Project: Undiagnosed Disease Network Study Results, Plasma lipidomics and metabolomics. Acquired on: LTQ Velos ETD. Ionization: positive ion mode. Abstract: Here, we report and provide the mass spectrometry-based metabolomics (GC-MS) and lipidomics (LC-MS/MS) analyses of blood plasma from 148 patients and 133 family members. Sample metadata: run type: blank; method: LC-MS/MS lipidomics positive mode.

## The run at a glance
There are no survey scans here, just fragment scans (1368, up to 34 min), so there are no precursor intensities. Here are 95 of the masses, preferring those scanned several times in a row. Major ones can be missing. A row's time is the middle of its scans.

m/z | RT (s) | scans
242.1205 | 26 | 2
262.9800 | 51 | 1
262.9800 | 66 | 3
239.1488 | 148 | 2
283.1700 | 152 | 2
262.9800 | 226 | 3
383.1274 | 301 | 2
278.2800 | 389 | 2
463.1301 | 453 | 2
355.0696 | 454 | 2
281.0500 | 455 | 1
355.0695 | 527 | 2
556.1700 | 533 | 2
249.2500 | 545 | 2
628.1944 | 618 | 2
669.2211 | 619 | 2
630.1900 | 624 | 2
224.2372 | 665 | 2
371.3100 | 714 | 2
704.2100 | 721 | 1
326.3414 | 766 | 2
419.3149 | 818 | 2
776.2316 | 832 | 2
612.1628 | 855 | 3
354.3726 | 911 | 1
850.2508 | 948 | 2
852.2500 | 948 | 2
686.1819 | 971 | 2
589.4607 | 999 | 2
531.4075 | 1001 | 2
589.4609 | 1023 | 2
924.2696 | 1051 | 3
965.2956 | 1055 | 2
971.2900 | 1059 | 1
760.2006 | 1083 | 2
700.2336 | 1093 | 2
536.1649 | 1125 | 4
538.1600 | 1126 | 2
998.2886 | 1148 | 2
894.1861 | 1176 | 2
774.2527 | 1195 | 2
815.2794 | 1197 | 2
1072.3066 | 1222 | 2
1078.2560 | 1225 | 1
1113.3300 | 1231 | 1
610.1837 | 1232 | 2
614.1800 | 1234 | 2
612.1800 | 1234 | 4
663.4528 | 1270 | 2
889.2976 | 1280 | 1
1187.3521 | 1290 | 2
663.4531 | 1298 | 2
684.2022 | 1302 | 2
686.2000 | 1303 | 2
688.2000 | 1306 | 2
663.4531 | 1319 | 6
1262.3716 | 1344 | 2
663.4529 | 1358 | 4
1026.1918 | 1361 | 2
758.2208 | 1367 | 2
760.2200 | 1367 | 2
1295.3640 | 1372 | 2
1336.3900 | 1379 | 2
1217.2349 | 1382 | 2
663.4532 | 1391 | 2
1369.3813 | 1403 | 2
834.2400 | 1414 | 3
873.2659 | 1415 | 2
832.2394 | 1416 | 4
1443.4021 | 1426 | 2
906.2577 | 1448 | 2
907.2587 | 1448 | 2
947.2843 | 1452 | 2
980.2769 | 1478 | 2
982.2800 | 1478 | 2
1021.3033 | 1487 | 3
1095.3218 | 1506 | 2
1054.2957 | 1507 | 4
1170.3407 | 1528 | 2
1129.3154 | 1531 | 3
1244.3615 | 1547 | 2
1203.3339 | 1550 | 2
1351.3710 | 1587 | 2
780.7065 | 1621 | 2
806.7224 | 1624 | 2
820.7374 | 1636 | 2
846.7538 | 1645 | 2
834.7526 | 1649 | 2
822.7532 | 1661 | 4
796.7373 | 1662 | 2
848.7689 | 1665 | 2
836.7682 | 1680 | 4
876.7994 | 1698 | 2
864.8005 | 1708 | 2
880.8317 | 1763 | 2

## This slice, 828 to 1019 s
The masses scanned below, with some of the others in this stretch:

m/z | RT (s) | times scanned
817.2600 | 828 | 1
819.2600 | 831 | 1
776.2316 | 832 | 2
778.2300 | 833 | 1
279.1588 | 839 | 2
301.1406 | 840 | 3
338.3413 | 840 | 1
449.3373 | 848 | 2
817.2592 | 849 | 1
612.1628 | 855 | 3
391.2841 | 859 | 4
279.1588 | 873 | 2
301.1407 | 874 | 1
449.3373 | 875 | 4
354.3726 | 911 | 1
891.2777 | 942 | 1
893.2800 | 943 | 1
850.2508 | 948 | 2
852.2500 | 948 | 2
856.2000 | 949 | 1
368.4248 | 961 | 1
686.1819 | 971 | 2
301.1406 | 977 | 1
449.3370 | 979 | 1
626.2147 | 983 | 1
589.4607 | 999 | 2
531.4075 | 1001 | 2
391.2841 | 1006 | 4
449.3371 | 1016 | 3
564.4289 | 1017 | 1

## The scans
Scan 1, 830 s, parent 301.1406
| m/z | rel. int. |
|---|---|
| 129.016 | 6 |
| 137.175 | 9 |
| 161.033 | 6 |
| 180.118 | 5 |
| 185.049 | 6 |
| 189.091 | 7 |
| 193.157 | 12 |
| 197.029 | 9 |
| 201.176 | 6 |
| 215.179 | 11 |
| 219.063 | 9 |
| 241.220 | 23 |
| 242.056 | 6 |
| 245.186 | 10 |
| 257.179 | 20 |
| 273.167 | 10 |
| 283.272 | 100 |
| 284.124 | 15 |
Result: Ion formula probably C16H22NaO4+. This scan alone may not settle the call. Much of the strong signal is not assigned to this ion.

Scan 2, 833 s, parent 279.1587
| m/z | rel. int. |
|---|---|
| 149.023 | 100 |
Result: Ion C16H23O4+, likely [M+H]+ of C16H22O4; structure open. Class: Benzene and substituted derivatives.
Peak assignments: 149.023: C8H5O3+

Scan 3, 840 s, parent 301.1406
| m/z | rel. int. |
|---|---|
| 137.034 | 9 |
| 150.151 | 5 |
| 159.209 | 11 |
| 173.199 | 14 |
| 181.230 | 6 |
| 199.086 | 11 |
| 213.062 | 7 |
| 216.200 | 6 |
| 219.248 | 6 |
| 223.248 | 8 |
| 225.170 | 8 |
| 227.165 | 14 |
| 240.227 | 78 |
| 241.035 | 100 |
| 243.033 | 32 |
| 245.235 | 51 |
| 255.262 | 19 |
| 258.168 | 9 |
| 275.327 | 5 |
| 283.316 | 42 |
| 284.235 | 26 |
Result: Ion formula C16H22NaO4+; adduct and structure open. Another ion of the same compound would help confirm this. Much of the strong signal is not assigned to this ion.

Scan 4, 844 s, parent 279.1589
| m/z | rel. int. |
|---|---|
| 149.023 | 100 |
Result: Ion C16H23O4+, likely [M+H]+ of C16H22O4; structure open. Class: Benzene and substituted derivatives. This scan alone may not settle the call.
Peak assignments: 149.023: C8H5O3+
Ranked candidates for C16H22O4 [M+H]+: Diisobutyl phthalate, CC(C)COC(=O)c1ccccc1C(=O)OCC(C)C (0.27) | Dibutyl phthalate, CCCCOC(=O)c1ccccc1C(=O)OCCCC (0.07) | Octyl hydrogen phthalate, CCCCCCCCOC(=O)c1ccccc1C(=O)O (0.06) | none of these (0.60)

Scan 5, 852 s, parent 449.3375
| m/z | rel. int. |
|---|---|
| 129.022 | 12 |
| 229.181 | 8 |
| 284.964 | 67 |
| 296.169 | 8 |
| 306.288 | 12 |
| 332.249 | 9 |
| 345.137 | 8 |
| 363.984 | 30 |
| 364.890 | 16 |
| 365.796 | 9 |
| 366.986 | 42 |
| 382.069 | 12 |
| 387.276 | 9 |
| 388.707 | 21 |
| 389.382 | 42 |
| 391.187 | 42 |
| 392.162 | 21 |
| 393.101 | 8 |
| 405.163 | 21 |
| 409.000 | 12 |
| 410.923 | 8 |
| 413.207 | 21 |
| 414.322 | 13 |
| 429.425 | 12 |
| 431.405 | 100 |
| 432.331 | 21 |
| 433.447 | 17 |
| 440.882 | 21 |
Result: Ion formula probably C26H45N2O4+. This scan alone may not settle the call. Much of the strong signal is not assigned to this ion.

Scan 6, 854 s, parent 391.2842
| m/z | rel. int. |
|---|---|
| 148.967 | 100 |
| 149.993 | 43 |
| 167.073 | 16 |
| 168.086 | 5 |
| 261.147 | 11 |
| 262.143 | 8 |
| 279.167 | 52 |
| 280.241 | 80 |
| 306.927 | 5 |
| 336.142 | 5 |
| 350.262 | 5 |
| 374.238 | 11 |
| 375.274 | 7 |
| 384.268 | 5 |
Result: Ion formula C24H39O4+; adduct and structure open. This scan alone may not settle the call. Much of the strong signal is not assigned to this ion.

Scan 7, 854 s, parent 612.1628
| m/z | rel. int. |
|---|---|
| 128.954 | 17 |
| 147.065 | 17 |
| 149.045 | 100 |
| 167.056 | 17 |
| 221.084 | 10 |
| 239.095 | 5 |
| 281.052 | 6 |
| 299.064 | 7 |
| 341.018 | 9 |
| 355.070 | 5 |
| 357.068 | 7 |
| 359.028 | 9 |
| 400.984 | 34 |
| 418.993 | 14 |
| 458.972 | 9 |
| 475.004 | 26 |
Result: Reads as siloxane background ion.

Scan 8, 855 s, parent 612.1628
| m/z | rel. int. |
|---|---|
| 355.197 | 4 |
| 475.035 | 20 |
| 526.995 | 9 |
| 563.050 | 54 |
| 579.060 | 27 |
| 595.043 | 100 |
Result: Reads as siloxane background ion. This scan alone may not settle the call.

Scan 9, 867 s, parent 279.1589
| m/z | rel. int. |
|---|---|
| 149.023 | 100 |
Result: Ion C16H23O4+, likely [M+H]+ of C16H22O4; structure open. Class: Benzene and substituted derivatives.
Peak assignments: 149.023: C8H5O3+

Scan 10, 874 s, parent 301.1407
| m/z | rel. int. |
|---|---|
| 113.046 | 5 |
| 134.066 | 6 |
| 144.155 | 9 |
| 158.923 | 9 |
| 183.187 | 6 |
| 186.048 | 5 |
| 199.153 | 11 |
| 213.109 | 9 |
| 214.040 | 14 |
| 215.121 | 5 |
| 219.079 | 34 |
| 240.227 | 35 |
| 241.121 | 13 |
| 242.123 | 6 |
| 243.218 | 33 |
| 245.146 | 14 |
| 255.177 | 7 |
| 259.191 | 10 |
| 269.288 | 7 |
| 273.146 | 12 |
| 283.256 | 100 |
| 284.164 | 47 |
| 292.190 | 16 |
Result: Ion formula probably C16H22NaO4+. This scan alone may not settle the call. Much of the strong signal is not assigned to this ion.

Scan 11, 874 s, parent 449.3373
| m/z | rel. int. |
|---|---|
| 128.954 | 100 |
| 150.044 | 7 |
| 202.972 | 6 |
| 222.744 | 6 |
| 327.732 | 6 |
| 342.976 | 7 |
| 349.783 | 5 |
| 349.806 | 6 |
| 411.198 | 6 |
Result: Ion formula probably C26H45N2O4+. This scan alone may not settle the call. Much of the strong signal is not assigned to this ion.

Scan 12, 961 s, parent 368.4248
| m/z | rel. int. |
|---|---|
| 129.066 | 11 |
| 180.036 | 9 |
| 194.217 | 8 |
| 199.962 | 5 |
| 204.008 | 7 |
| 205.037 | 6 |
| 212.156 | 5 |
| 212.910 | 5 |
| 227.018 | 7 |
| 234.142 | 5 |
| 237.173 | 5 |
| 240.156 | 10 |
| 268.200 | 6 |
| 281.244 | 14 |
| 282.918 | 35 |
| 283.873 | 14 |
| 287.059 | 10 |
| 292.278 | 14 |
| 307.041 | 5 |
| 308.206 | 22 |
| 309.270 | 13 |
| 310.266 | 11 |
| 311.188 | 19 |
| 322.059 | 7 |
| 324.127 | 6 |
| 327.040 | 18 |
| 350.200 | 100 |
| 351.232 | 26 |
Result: Ion formula probably C25H54N+.

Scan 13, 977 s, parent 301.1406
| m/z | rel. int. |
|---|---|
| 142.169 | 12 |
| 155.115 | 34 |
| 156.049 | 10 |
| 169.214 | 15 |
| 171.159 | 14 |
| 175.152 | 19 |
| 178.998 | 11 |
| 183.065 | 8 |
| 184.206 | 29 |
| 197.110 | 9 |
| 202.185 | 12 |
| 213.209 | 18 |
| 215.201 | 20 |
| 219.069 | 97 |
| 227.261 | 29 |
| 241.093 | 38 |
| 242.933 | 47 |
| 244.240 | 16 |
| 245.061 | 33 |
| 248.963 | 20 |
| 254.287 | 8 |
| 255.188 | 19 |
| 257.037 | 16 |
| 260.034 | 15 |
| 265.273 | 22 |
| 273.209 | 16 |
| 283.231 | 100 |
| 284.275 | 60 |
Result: Ion formula probably C16H22NaO4+. Much of the strong signal is not assigned to this ion.

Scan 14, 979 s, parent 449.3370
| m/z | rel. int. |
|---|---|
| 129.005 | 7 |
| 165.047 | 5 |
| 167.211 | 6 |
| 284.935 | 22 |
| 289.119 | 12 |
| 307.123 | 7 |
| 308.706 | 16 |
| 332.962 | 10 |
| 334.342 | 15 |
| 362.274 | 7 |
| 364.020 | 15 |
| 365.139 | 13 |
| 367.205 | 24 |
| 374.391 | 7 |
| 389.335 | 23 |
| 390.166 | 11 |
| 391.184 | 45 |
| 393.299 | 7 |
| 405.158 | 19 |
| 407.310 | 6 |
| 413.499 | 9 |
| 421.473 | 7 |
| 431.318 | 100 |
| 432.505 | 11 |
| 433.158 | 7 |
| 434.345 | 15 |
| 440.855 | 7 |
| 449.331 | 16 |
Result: Ion formula probably C26H45N2O4+. Much of the strong signal is not assigned to this ion.

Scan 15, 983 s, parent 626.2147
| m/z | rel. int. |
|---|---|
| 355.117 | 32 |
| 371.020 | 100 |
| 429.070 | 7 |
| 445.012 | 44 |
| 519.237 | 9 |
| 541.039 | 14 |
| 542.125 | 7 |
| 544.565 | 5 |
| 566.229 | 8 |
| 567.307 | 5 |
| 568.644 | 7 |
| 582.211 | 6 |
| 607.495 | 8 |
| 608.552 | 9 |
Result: Reads as siloxane background ion. This scan alone may not settle the call.

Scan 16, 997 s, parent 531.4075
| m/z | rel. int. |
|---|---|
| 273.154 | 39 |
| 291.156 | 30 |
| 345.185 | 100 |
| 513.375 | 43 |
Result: Ion formula probably C30H59O5S+. This scan alone may not settle the call. Much of the strong signal is not assigned to this ion.

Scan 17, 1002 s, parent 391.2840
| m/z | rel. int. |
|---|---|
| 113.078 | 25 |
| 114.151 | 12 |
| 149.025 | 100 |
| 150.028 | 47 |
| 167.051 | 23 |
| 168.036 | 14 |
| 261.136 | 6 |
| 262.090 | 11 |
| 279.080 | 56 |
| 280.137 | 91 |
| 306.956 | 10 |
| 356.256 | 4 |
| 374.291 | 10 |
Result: Ion formula probably C24H39O4+. Much of the strong signal is not assigned to this ion.

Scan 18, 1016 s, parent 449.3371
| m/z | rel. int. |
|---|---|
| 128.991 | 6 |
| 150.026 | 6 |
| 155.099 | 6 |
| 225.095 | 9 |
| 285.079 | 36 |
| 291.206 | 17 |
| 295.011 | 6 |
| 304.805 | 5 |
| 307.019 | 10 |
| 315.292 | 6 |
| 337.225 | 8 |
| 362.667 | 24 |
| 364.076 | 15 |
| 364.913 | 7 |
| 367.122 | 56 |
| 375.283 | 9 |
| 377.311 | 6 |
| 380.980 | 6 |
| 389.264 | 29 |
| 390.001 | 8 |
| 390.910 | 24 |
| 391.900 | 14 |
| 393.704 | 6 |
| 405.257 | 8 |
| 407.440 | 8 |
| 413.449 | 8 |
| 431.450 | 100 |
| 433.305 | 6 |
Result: Ion formula probably C26H45N2O4+. This scan alone may not settle the call. Much of the strong signal is not assigned to this ion.

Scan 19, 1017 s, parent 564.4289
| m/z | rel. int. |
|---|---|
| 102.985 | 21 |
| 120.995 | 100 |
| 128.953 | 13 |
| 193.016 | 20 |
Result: Ion C30H62NO6S+, likely [M+NH4]+ of C30H58O6S; structure open.
Peak assignments: 102.985: C3H3O2S+ | 120.995: C3H5O3S+ | 193.016: C6H9O5S+
Ranked candidates for C30H58O6S [M+NH4]+: Propanoic acid, 3,3'-sulfonylbis-, didodecyl ester, CCCCCCCCCCCCOC(=O)CCS(=O)(=O)CCC(=O)OCCCCCCCCCCCC (0.46) | none of these (0.54)

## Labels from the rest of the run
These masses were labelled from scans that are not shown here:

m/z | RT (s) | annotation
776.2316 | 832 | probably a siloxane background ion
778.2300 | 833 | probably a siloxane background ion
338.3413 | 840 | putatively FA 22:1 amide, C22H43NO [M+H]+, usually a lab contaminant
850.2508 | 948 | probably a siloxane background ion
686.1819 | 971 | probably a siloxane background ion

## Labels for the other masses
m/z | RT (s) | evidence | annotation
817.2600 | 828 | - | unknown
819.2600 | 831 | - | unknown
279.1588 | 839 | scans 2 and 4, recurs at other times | probably C16H22O4 [M+H]+ (perhaps background, or a peak's tail)
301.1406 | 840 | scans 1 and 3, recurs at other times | tentatively C16H22NaO4+ (the spectrum may be mixed) (perhaps background, or a peak's tail)
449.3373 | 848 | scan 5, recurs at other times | tentatively C26H45N2O4+ (the spectrum may be mixed) (perhaps background, or a peak's tail)
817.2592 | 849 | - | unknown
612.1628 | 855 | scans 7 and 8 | probably a siloxane background ion
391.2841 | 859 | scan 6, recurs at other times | probably C24H39O4+ (the spectrum may be mixed) (perhaps background, or a peak's tail)
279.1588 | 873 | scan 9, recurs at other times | probably C16H22O4 [M+H]+ (perhaps background, or a peak's tail)
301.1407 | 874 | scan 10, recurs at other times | tentatively C16H22NaO4+ (the spectrum may be mixed) (perhaps background, or a peak's tail)
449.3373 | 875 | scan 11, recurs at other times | tentatively C26H45N2O4+ (the spectrum may be mixed) (perhaps background, or a peak's tail)
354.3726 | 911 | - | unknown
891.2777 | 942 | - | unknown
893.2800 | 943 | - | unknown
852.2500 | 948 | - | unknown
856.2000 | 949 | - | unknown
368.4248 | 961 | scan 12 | tentatively C25H54N+
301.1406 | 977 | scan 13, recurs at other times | tentatively C16H22NaO4+ (the spectrum may be mixed) (perhaps background, or a peak's tail)
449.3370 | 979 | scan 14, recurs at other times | tentatively C26H45N2O4+ (the spectrum may be mixed) (perhaps background, or a peak's tail)
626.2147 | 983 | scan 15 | probably a siloxane background ion
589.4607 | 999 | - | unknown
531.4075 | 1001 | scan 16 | tentatively C30H59O5S+ (the spectrum may be mixed)
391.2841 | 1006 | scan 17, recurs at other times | tentatively C24H39O4+ (the spectrum may be mixed) (perhaps background, or a peak's tail)
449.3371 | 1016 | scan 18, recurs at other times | tentatively C26H45N2O4+ (the spectrum may be mixed) (perhaps background, or a peak's tail)
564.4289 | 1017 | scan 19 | probably C30H58O6S [M+NH4]+